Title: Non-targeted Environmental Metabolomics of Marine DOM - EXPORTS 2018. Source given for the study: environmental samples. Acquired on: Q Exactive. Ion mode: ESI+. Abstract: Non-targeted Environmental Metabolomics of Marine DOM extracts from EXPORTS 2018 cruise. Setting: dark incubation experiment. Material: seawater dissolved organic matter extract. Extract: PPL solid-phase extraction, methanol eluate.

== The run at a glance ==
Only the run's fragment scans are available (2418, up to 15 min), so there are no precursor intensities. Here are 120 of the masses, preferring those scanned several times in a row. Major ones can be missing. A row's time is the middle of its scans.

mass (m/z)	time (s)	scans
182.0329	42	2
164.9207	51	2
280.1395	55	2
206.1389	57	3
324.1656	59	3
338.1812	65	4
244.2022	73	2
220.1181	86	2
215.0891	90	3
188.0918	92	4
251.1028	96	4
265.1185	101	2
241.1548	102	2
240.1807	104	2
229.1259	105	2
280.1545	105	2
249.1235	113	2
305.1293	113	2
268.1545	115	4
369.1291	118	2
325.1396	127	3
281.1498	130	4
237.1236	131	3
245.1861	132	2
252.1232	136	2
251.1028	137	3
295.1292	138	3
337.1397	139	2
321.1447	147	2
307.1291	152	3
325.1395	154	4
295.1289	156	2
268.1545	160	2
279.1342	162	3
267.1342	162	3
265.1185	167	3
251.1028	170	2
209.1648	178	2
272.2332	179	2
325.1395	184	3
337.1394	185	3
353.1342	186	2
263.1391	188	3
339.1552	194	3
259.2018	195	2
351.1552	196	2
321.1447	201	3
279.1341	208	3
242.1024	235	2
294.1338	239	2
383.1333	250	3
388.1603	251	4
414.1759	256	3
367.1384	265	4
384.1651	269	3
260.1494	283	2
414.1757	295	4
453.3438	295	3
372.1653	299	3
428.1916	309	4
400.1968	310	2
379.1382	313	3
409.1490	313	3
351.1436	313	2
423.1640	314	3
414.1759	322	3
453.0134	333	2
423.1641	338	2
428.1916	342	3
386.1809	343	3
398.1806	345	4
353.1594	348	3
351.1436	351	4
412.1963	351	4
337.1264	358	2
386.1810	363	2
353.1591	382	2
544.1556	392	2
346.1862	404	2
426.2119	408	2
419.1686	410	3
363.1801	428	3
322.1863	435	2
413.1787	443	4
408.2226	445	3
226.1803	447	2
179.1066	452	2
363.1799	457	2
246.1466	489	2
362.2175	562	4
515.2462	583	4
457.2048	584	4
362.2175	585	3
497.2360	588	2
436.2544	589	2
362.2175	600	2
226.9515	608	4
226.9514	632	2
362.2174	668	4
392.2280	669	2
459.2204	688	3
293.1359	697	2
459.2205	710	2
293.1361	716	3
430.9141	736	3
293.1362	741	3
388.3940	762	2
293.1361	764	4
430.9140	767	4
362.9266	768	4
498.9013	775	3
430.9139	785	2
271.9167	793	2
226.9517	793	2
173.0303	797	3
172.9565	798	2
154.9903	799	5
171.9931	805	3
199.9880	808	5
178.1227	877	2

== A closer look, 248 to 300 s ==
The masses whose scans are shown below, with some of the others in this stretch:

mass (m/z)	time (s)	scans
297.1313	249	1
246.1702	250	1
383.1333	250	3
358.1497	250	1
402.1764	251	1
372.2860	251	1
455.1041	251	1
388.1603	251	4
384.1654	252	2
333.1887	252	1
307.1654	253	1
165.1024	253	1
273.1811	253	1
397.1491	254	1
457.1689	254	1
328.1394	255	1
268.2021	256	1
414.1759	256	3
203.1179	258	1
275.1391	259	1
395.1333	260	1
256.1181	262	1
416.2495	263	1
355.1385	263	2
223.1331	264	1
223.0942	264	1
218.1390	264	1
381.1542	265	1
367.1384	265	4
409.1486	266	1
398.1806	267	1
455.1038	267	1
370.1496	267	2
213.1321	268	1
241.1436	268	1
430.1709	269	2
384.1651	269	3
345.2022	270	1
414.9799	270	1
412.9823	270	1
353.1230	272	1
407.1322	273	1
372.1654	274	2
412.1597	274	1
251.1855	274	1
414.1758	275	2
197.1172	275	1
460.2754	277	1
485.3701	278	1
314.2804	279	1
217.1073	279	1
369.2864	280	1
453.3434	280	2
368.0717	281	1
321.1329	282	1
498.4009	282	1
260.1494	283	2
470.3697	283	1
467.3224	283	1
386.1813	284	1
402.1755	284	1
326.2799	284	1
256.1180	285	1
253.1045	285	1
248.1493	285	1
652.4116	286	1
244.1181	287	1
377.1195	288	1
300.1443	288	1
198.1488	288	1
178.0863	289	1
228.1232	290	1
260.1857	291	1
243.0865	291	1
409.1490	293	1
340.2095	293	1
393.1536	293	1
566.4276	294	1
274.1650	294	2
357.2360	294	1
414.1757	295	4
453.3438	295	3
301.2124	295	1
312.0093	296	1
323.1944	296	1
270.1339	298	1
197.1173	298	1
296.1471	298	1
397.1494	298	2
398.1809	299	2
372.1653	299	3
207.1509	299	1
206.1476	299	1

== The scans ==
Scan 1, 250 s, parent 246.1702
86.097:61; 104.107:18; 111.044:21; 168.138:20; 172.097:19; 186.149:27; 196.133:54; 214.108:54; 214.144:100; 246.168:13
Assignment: The ion is C12H24NO4+. (p = 1.00).
Peaks: 86.097: C5H12N+ (loss of C7H12O4); 104.107: C5H14NO+ (loss of C7H10O3); 111.044: C6H7O2+; 168.138: C10H18NO+ (loss of C2H6O3); 172.097: C8H14NO3+ (loss of C4H10O); 186.149: C10H20NO2+ (loss of C2H4O2); 196.133: C11H18NO2+; 214.144: C11H20NO3+ (loss of CH4O); 246.168: C12H24NO4+ (precursor)

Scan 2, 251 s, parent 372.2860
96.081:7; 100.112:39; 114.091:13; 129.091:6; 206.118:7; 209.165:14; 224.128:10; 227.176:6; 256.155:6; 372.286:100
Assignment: C19H38N3O4+; most likely C19H37N3O4 as [M+H]+. No structure assigned. (p = 0.99). Class: Fatty Acyls.
Peaks: 96.081: C6H10N+; 100.112: C6H14N+; 114.091: C6H12NO+; 129.091: C7H13O2+; 209.165: C12H21N2O+ (loss of C7H17NO3); 227.176: C12H23N2O2+ (loss of C7H15NO2); 256.155: C13H22NO4+ (loss of C6H16N2); 372.286: C19H38N3O4+ (precursor)

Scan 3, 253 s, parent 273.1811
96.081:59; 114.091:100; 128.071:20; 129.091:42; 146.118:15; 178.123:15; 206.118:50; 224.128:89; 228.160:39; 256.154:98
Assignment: C13H25N2O4+; most likely C13H24N2O4 as [M+H]+. No structure assigned. (p = 0.96). Class: Fatty Acyls.
Chance of each structure for C13H24N2O4 [M+H]+: 19% COC(=O)CCCCCNC(=O)CCCCC(N)=O (in silico); 81% other
Peaks: 96.081: C6H10N+ (loss of C7H15NO4); 114.091: C6H12NO+ (loss of C7H13NO3); 128.071: C6H10NO2+ (loss of C7H15NO2); 129.091: C7H13O2+ (loss of C6H12N2O2); 146.118: C7H16NO2+ (loss of C6H9NO2); 178.123: C11H16NO+; 206.118: C12H16NO2+; 224.128: C12H18NO3+; 228.160: C12H22NO3+ (loss of CH3NO); 256.154: C13H22NO4+ (loss of NH3)

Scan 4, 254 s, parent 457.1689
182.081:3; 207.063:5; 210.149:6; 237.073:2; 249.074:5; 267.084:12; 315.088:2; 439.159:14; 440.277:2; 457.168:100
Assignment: Precursor loses H2O to 439.159. Tentative formulas, best first: C20H26N4NaO7+, score 0.21.

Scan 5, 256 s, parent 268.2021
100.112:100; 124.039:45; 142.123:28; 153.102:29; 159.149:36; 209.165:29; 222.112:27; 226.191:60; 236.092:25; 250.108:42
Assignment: Precursor loses C2H2O to 226.191. By mass alone: 159.149 C8H19N2O+, 153.102 C8H13N2O+, 142.123 C8H16NO+, 124.039 C6H6NO2+, 100.112 C6H14N+.

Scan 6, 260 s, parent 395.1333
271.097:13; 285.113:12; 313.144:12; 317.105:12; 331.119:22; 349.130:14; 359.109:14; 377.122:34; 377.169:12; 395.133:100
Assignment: C19H23O9+; most likely C19H22O9 as [M+H]+. No structure assigned. (p = 0.88).
Peaks: 271.097: C16H15O4+ (loss of C3H8O5); 285.113: C17H17O4+ (loss of C2H6O5); 377.122: C19H21O8+ (loss of H2O); 395.133: C19H23O9+ (precursor)

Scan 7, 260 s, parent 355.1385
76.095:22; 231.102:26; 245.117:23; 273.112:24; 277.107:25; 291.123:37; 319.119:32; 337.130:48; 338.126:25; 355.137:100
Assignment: C17H23O8+; most likely C17H22O8 as [M+H]+. No structure assigned. (p = 0.93).
Peaks: 231.102: C14H15O3+ (loss of C3H8O5); 245.117: C15H17O3+ (loss of C2H6O5); 273.112: C16H17O4+; 277.107: C15H17O5+ (loss of C2H6O3); 291.123: C16H19O5+ (loss of CH2O2 + H2O); 319.119: C17H19O6+ (loss of 2 H2O); 355.137: C17H23O8+ (precursor)

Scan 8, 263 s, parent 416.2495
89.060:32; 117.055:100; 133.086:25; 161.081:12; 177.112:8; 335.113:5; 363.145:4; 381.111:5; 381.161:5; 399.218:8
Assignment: [M+NH4]+ of C17H34O10; a weak lead is COC(=O)COCCOCCOCCOCCOCCOCCOCCO or something close to it. (p = 0.52). Class: Carboxylic acids and derivatives.
Chance of each structure for C17H34O10 [M+NH4]+: 38% COC(=O)COCCOCCOCCOCCOCCOCCOCCO; 62% other
Peaks: 89.060: C4H9O2+; 117.055: C5H9O3+; 133.086: C6H13O3+; 161.081: C7H13O4+; 177.112: C8H17O4+

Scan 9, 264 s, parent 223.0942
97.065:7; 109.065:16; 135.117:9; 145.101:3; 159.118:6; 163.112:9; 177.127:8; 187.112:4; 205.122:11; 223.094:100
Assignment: C10H16NaO4+; most likely C10H16O4 as [M+Na]+. No structure assigned. (p = 0.94).
Peaks: 97.065: C6H9O+ (loss of C4H7NaO3); 109.065: C7H9O+ (loss of C3H7NaO3); 223.094: C10H16NaO4+ (precursor)

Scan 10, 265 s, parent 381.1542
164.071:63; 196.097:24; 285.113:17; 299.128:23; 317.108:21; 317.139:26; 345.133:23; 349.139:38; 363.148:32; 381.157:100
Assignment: Precursor loses 2 H2O to 345.133, CH2O2 + H2O to 317.139.

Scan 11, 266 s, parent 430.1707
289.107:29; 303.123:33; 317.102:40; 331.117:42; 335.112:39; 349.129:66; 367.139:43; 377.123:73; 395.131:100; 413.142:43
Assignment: C19H28NO10+; most likely C19H24O10 as [M+NH4]+. No structure assigned. (p = 0.97).
Peaks: 289.107: C16H17O5+; 303.123: C17H19O5+; 317.102: C17H17O6+; 335.112: C17H19O7+; 349.129: C18H21O7+; 367.139: C18H23O8+ (loss of CH5NO2); 377.123: C19H21O8+ (loss of 2 H2O + NH3)

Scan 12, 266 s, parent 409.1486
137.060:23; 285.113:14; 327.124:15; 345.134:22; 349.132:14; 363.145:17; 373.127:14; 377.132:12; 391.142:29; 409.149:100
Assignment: Ion formula probably C20H25O9+. (p = 0.66).
Chance of each structure for C20H24O9 [M+H]+: 32% Eurycomanone, C=C1C(O)C2(O)OCC34C(CC5C(C)=CC(=O)C(O)C5(C)C23)OC(=O)C(O)C14O; 68% other
Peaks: 137.060: C8H9O2+; 285.113: C17H17O4+ (loss of C3H8O5); 327.124: C19H19O5+; 345.134: C19H21O6+ (loss of CH2O2 + H2O); 363.145: C19H23O7+ (loss of CH2O2); 373.127: C20H21O7+ (loss of 2 H2O); 409.149: C20H25O9+ (precursor)

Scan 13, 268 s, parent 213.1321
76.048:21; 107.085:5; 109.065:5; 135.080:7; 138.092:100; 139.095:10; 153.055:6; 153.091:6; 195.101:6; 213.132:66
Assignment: By mass alone: 107.085 C8H11+.

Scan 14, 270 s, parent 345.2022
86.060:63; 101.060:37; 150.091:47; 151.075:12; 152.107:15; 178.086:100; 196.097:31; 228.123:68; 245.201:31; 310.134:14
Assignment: C16H29N2O6+; most likely C16H28N2O6 as [M+H]+. No structure assigned. (p = 0.89). Class: Carboxylic acids and derivatives.
Chance of each structure for C16H28N2O6 [M+H]+: 24% O=C(O)CCCNC(=O)CCCCCCC(=O)NCCCC(=O)O; 5% COC(=O)CCCNC(=O)CCCCC(=O)NCCCC(=O)OC (in silico); 3% CC(C)C(NC(=O)CCCCC(=O)NC(C(=O)O)C(C)C)C(=O)O; 68% other
Peaks: 86.060: C4H8NO+; 101.060: C5H9O2+; 150.091: C9H12NO+ (loss of C7H17NO5); 151.075: C9H11O2+ (loss of C7H18N2O4); 152.107: C9H14NO+ (loss of C7H15NO5); 178.086: C10H12NO2+; 196.097: C10H14NO3+ (loss of C6H15NO3); 228.123: C11H18NO4+ (loss of C5H11NO2)

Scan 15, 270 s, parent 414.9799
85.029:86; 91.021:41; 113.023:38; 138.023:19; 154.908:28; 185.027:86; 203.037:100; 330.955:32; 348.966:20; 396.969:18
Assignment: Precursor loses H2O to 396.969. By mass alone: 113.023 C5H5O3+, 85.029 C4H5O2+.

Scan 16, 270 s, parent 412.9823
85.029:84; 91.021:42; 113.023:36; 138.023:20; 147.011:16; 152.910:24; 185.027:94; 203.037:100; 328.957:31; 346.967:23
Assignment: Reads as metal adduct ion. (p = 0.55)

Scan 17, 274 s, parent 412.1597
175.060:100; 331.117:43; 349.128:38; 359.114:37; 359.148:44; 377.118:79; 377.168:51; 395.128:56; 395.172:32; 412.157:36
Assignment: Ion formula probably C19H26NO9+. (p = 0.75).
Peaks: 175.060: C7H11O5+; 331.117: C18H19O6+; 349.128: C18H21O7+ (loss of CH5NO2); 412.157: C19H26NO9+ (precursor)

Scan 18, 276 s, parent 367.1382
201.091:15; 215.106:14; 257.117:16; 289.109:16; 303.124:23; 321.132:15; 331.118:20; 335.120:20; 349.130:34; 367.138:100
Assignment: C18H23O8+; most likely C18H22O8 as [M+H]+. No structure assigned. (p = 0.95).
Peaks: 201.091: C13H13O2+ (loss of C5H10O6); 215.106: C14H15O2+ (loss of C4H8O6); 257.117: C16H17O3+ (loss of C2H6O5); 331.118: C18H19O6+ (loss of 2 H2O); 367.138: C18H23O8+ (precursor)

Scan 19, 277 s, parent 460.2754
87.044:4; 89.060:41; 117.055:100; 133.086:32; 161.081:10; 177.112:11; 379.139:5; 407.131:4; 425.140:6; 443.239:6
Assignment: Likely COC(=O)COCCOCCOCCOCCOCCOCCOCCOCCO (C19H38O11, [M+NH4]+). (p = 0.71). Class: Carboxylic acids and derivatives.
Chance of each structure for C19H38O11 [M+NH4]+: 71% COC(=O)COCCOCCOCCOCCOCCOCCOCCOCCO; 5% O=C(O)CCOCCOCCOCCOCCOCCOCCOCCOCCO; 24% other
Peaks: 87.044: C4H7O2+; 89.060: C4H9O2+; 117.055: C5H9O3+; 133.086: C6H13O3+; 161.081: C7H13O4+; 177.112: C8H17O4+

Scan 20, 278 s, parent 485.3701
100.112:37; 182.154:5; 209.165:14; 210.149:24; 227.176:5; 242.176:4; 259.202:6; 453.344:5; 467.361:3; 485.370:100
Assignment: C25H49N4O5+; most likely C25H48N4O5 as [M+H]+. No structure assigned. (p = 0.99). Class: Carboxylic acids and derivatives.
Peaks: 100.112: C6H14N+; 182.154: C11H20NO+; 209.165: C12H21N2O+; 210.149: C12H20NO2+; 227.176: C12H23N2O2+; 242.176: C13H24NO3+; 259.202: C13H27N2O3+; 453.344: C24H45N4O4+ (loss of CH4O); 467.361: C25H47N4O4+ (loss of H2O); 485.370: C25H49N4O5+ (precursor)

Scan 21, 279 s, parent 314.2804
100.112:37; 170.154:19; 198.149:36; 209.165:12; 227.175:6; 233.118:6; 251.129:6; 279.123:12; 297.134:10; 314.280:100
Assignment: C17H36N3O2+; most likely C17H35N3O2 as [M+H]+. No structure assigned. (p = 0.86).
Chance of each structure for C17H35N3O2 [M+H]+: 16% CCCCCNC(=O)CCCCC(=O)NCCCCCCN (in silico); 84% other
Peaks: 100.112: C6H14N+; 170.154: C10H20NO+ (loss of C7H16N2O); 198.149: C11H20NO2+ (loss of C6H16N2); 227.175: C12H23N2O2+ (loss of C5H13N); 314.280: C17H36N3O2+ (precursor)

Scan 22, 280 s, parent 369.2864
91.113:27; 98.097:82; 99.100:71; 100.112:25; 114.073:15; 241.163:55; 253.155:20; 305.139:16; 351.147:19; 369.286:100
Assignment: By mass alone: 100.112 C6H14N+, 98.097 C6H12N+.

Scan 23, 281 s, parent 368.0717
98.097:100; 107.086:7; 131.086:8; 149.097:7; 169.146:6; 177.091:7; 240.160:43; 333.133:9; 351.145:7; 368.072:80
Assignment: By mass alone: 131.086 C10H11+, 107.086 C8H11+, 98.097 C6H12N+.

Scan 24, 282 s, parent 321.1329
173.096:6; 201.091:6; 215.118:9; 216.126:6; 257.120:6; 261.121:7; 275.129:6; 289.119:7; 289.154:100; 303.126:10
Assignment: C17H21O6+; most likely C17H20O6 as [M+H]+. No structure assigned.

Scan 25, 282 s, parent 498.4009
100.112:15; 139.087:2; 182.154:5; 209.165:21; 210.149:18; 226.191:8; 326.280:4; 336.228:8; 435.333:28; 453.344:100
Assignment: Ion formula probably C25H56NO8+. The call may need more than this one scan. (p = 0.58).
Chance of each structure for C25H52O8 [M+NH4]+: 35% CCCCCCCCCCCOCCOCCOCCOCCOCCOCCOCCO; 65% other
Peaks: 182.154: C11H20NO+; 210.149: C12H20NO2+; 435.333: C23H47O7+; 453.344: C23H49O8+ (loss of C2H7N)

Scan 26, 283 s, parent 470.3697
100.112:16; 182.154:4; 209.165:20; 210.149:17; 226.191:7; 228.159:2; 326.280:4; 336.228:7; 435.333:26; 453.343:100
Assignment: Tentatively O=C1CCCCC(=O)NCCCCCCNC(=O)CCCCC(=O)NCCCCCCN1 (C24H44N4O4, [M+NH4]+). (p = 0.68). Class: Lactams.
Chance of each structure for C24H44N4O4 [M+NH4]+: 68% O=C1CCCCC(=O)NCCCCCCNC(=O)CCCCC(=O)NCCCCCCN1; 32% other
Peaks: 100.112: C6H14N+; 182.154: C11H20NO+; 209.165: C12H21N2O+; 210.149: C12H20NO2+; 226.191: C12H24N3O+; 435.333: C24H43N4O3+ (loss of H2O + NH3); 453.343: C24H45N4O4+ (loss of NH3)

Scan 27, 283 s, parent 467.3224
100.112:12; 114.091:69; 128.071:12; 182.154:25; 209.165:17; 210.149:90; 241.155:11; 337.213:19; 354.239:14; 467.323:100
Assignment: C24H43N4O5+; most likely C24H42N4O5 as [M+H]+. No structure assigned. (p = 0.81).
Peaks: 100.112: C6H14N+; 114.091: C6H12NO+; 128.071: C6H10NO2+; 182.154: C11H20NO+; 209.165: C12H21N2O+; 210.149: C12H20NO2+; 241.155: C12H21N2O3+; 337.213: C18H29N2O4+ (loss of C6H14N2O); 354.239: C18H32N3O4+ (loss of C6H11NO); 467.323: C24H43N4O5+ (precursor)

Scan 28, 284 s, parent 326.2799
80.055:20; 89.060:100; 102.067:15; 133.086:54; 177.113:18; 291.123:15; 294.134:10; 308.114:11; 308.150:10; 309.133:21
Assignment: The ion is C18H36N3O2+. A better scan would help confirm this.

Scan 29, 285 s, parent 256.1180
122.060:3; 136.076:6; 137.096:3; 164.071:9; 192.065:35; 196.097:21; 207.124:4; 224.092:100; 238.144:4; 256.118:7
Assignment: C12H18NO5+; most likely C12H17NO5 as [M+H]+. No structure assigned. (p = 0.94).
Chance of each structure for C12H17NO5 [M+H]+: 8% COC(=O)CCC1(C)C=C(CC(=O)OC)NC1=O; 6% COC(=O)C=C1CNC(=O)C1(C)CCC(=O)OC; 4% COC(=O)CCC1C(=O)NC2(C)OC(=O)CC12C; 82% other
Peaks: 136.076: C8H10NO+ (loss of C4H8O4); 164.071: C9H10NO2+ (loss of C3H8O3); 192.065: C10H10NO3+; 196.097: C10H14NO3+ (loss of C2H4O2); 224.092: C11H14NO4+ (loss of CH4O); 256.118: C12H18NO5+ (precursor)

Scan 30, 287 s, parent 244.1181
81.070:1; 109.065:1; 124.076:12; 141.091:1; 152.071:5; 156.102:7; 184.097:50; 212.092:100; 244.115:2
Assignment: The ion is C11H18NO5+. (p = 1.00). Class: Carboxylic acids and derivatives.
Peaks: 124.076: C7H10NO+ (loss of C4H8O4); 152.071: C8H10NO2+ (loss of C3H8O3); 156.102: C8H14NO2+ (loss of C3H4O3); 184.097: C9H14NO3+ (loss of C2H4O2); 212.092: C10H14NO4+ (loss of CH4O)

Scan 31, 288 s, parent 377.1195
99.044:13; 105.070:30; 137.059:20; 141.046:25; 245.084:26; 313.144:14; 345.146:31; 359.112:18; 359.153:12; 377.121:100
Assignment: Probably not a sample metabolite as such: calcium adduct ion, CaC17H25N2O3S+. (p = 0.53)

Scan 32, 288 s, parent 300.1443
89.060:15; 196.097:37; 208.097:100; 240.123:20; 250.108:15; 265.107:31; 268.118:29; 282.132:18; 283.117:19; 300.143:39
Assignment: The ion is C14H22NO6+. (p = 1.00).
Peaks: 89.060: C4H9O2+; 196.097: C10H14NO3+ (loss of C4H8O3); 208.097: C11H14NO3+ (loss of C3H8O3); 240.123: C12H18NO4+ (loss of C2H4O2); 250.108: C13H16NO4+; 265.107: C14H17O5+ (loss of H2O + NH3); 268.118: C13H18NO5+ (loss of CH4O); 283.117: C14H19O6+ (loss of NH3); 300.143: C14H22NO6+ (precursor)

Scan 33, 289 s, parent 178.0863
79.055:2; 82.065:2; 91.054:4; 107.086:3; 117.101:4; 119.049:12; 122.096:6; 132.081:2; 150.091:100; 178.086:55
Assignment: The ion is C10H12NO2+. (p = 1.00).
Peaks: 91.054: C7H7+ (loss of C3H5NO2); 119.049: C8H7O+ (loss of C2H5NO); 122.096: C8H12N+ (loss of C2O2); 150.091: C9H12NO+ (loss of CO); 178.086: C10H12NO2+ (precursor)

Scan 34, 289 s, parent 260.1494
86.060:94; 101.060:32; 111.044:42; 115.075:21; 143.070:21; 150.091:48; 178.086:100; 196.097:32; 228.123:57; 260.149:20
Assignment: C12H22NO5+; most likely C12H21NO5 as [M+H]+. No structure assigned. (p = 0.99).
Peaks: 86.060: C4H8NO+ (loss of C8H14O4); 101.060: C5H9O2+ (loss of C7H13NO3); 111.044: C6H7O2+ (loss of C6H15NO3); 115.075: C6H11O2+ (loss of C6H11NO3); 143.070: C7H11O3+ (loss of C5H11NO2); 150.091: C9H12NO+; 178.086: C10H12NO2+; 196.097: C10H14NO3+; 228.123: C11H18NO4+ (loss of CH4O); 260.149: C12H22NO5+ (precursor)

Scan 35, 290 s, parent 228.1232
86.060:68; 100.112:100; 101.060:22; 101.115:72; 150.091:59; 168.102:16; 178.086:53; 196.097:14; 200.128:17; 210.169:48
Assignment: C11H18NO4+; most likely C11H17NO4 as [M+H]+. No structure assigned. (p = 0.84).
Peaks: 86.060: C4H8NO+ (loss of C7H10O3); 100.112: C6H14N+ (loss of C5H4O4); 101.060: C5H9O2+ (loss of C6H9NO2); 150.091: C9H12NO+ (loss of C2H6O3); 168.102: C9H14NO2+ (loss of C2H4O2); 178.086: C10H12NO2+; 196.097: C10H14NO3+ (loss of CH4O); 200.128: C10H18NO3+ (loss of CO)

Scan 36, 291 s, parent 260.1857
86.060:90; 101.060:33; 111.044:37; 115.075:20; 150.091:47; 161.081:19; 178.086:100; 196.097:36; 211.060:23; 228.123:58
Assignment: Ion formula probably C13H26NO4+.

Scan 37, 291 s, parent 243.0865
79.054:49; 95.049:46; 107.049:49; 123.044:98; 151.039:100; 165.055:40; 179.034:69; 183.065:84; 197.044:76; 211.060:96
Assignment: C11H15O6+; most likely C11H14O6 as [M+H]+. No structure assigned. (p = 0.98).
Peaks: 79.054: C6H7+ (loss of C5H8O6); 95.049: C6H7O+ (loss of C5H8O5); 107.049: C7H7O+ (loss of C4H8O5); 123.044: C7H7O2+ (loss of C4H8O4); 151.039: C8H7O3+ (loss of C3H8O3); 165.055: C9H9O3+ (loss of C2H6O3); 179.034: C9H7O4+; 183.065: C9H11O4+ (loss of C2H4O2); 197.044: C9H9O5+ (loss of C2H6O); 211.060: C10H11O5+ (loss of CH4O)

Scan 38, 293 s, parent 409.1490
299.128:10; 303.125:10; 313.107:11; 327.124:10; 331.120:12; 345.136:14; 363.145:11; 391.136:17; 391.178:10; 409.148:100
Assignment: C20H25O9+; most likely C20H24O9 as [M+H]+. No structure assigned. (p = 0.88).
Peaks: 299.128: C18H19O4+ (loss of C2H6O5); 313.107: C18H17O5+; 409.148: C20H25O9+ (precursor)

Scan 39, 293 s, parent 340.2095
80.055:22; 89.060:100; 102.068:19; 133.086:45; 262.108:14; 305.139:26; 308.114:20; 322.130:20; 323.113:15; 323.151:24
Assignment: By mass alone: 133.086 C6H13O3+, 89.060 C4H9O2+. Possible markers: 133.086 (polyethylene glycol unit), 89.060 (polyethylene glycol unit).

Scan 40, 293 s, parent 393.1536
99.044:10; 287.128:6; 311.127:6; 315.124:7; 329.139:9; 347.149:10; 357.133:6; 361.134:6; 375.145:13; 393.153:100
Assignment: Precursor loses 2 H2O to 357.133. Tentative formulas, best first: C20H25O8+, score 0.82. If right, neutral C20H24O8, [M+H]+. Under C20H25O8+: assigned ions: 375.145 C20H23O7+, 357.133 C20H21O6+, 347.149 C19H23O6+, 329.139 C19H21O5+, 311.127 C19H19O4+, 287.128 C17H19O4+, 99.044 C5H7O2+.

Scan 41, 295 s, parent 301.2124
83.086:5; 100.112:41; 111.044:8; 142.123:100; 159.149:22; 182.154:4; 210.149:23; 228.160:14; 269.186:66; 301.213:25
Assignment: C15H29N2O4+; most likely C15H28N2O4 as [M+H]+. No structure assigned. (p = 1.00). Class: Fatty Acyls.
Chance of each structure for C15H28N2O4 [M+H]+: 6% CC(=O)NCCCCCCNC(=O)CCCCCC(=O)O (in silico); 6% COC(=O)CCCCC(=O)NCCCCCCNC(C)=O (in silico); 88% other
Peaks: 83.086: C6H11+; 100.112: C6H14N+; 111.044: C6H7O2+ (loss of C9H22N2O2); 142.123: C8H16NO+ (loss of C7H13NO3); 159.149: C8H19N2O+ (loss of C7H10O3); 182.154: C11H20NO+ (loss of C4H9NO3); 210.149: C12H20NO2+ (loss of C3H9NO2); 228.160: C12H22NO3+ (loss of C3H7NO); 269.186: C14H25N2O3+ (loss of CH4O); 301.213: C15H29N2O4+ (precursor)

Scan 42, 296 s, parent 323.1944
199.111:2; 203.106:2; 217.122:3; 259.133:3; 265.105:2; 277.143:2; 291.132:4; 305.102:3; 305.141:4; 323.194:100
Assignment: Comes out with scan 41, and the two masses fit one molecule, C15H28N2O4, as [M+H]+ there and [M+Na]+ here. The ion is then C15H28N2NaO4+.

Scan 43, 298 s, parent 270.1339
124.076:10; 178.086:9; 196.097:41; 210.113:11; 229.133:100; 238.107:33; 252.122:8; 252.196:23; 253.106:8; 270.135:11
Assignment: Ion formula probably C13H20NO5+.

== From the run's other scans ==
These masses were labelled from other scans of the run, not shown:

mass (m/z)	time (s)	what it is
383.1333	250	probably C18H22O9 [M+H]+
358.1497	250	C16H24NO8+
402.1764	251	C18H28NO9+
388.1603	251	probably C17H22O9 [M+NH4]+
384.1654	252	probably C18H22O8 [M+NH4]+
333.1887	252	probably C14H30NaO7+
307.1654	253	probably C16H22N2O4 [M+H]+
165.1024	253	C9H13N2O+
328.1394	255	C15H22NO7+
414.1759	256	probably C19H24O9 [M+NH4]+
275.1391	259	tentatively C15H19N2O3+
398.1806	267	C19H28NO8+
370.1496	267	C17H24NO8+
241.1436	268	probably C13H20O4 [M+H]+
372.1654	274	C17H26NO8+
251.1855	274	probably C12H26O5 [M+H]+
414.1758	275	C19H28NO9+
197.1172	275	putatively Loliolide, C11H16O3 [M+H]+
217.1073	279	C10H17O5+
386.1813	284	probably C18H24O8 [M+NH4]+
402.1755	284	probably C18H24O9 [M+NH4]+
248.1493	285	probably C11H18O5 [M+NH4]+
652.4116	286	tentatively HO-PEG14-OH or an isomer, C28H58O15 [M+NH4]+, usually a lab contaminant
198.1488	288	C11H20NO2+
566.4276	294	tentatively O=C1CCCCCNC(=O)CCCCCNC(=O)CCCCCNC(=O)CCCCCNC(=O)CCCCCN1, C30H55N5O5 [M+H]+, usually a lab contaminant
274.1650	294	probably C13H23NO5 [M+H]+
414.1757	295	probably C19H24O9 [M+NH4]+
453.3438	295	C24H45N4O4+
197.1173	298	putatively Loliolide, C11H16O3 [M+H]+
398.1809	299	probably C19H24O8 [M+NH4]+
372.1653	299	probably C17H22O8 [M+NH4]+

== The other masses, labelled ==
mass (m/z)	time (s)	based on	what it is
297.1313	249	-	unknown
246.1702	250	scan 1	C12H24NO4+
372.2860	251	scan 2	probably C19H37N3O4 [M+H]+
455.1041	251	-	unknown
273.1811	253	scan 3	probably C13H24N2O4 [M+H]+
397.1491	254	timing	probably [M+H]+ of the molecule that gives 414.1759 (C19H24O9)
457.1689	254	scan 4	unknown
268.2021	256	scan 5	unknown
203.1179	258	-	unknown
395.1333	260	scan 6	probably C19H22O9 [M+H]+
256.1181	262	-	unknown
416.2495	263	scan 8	tentatively COC(=O)COCCOCCOCCOCCOCCOCCOCCO or an isomer, C17H34O10 [M+NH4]+, usually a lab contaminant
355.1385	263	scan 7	probably C17H22O8 [M+H]+
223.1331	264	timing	probably [M+H-H2O]+ of the molecule that gives 241.1436 (C13H20O4)
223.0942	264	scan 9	probably C10H16O4 [M+Na]+
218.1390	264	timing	probably [M+NH4]+ of the molecule that gives 223.0942 (C10H16O4)
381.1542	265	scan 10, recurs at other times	unknown (perhaps background, or a peak's tail)
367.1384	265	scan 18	probably C18H22O8 [M+H]+
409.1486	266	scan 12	tentatively C20H25O9+
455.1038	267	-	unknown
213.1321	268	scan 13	unknown
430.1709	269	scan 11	probably C19H24O10 [M+NH4]+
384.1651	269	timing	probably [M+NH4]+ of the molecule that gives 367.1384 (C18H22O8)
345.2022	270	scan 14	probably C16H28N2O6 [M+H]+
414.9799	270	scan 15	unknown
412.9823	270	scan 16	probably a metal adduct ion
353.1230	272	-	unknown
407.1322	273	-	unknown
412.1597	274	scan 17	tentatively C19H26NO9+
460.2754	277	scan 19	likely COC(=O)COCCOCCOCCOCCOCCOCCOCCOCCO, C19H38O11 [M+NH4]+, usually a lab contaminant
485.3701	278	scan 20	probably C25H48N4O5 [M+H]+
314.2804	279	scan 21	probably C17H35N3O2 [M+H]+
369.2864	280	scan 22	unknown
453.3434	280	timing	probably [M+H]+ of the molecule that gives 470.3697 (tentatively O=C1CCCCC(=O)NCCCCCCNC(=O)CCCCC(=O)NCCCCCCN1), usually a lab contaminant
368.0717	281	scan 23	unknown
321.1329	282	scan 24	probably C17H20O6 [M+H]+
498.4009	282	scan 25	tentatively C25H56NO8+
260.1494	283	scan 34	probably C12H21NO5 [M+H]+
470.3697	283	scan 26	tentatively O=C1CCCCC(=O)NCCCCCCNC(=O)CCCCC(=O)NCCCCCCN1, C24H44N4O4 [M+NH4]+, usually a lab contaminant
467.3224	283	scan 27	probably C24H42N4O5 [M+H]+
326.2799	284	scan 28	probably C18H36N3O2+
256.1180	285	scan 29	probably C12H17NO5 [M+H]+
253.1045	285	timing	probably [M+Na]+ of the molecule that gives 248.1493 (C11H18O5)
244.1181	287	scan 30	C11H18NO5+
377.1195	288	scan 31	probably a calcium adduct ion
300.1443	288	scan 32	C14H22NO6+
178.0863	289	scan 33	C10H12NO2+
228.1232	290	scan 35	probably C11H17NO4 [M+H]+
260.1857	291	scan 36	tentatively C13H26NO4+
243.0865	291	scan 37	probably C11H14O6 [M+H]+
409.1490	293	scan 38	probably C20H24O9 [M+H]+
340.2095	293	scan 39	unknown
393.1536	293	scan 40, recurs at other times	unknown (perhaps background, or a peak's tail)
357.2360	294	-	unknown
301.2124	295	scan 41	probably C15H28N2O4 [M+H]+
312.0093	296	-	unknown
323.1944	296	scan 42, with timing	probably [M+Na]+ of the molecule that gives 301.2124 (C15H28N2O4)
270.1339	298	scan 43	tentatively C13H20NO5+
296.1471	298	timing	probably [M+Na]+ of the molecule that gives 274.1650 (C13H23NO5)
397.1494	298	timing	probably [M+H]+ of the molecule that gives 414.1757 (C19H24O9)
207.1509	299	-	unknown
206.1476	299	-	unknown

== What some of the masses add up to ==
- At 256 s, 2 masses probably come from one molecule, C19H24O9: 414.1759 [M+NH4]+ and 397.1491 [M+H]+.
- At 264 s, 2 masses probably come from one molecule, C10H16O4: 223.0942 [M+Na]+ and 218.1390 [M+NH4]+.
- At 265 s, 2 masses probably come from one molecule, C18H22O8: 367.1384 [M+H]+ and 384.1651 [M+NH4]+.
- At 268 s, 2 masses probably come from one molecule, C13H20O4: 241.1436 [M+H]+ and 223.1331 [M+H-H2O]+.
- At 283 s, 2 masses probably come from one molecule, tentatively O=C1CCCCC(=O)NCCCCCCNC(=O)CCCCC(=O)NCCCCCCN1 (C24H44N4O4), usually a lab contaminant: 470.3697 [M+NH4]+ and 453.3434 [M+H]+.
- At 285 s, 2 masses probably come from one molecule, C11H18O5: 248.1493 [M+NH4]+ and 253.1045 [M+Na]+.
- At 294 s, 2 masses probably come from one molecule, C13H23NO5: 274.1650 [M+H]+ and 296.1471 [M+Na]+.
- At 295 s, 2 masses probably come from one molecule, C19H24O9: 414.1757 [M+NH4]+ and 397.1494 [M+H]+.
- At 295 s, 2 masses probably come from one molecule, C15H28N2O4: 301.2124 [M+H]+ and 323.1944 [M+Na]+.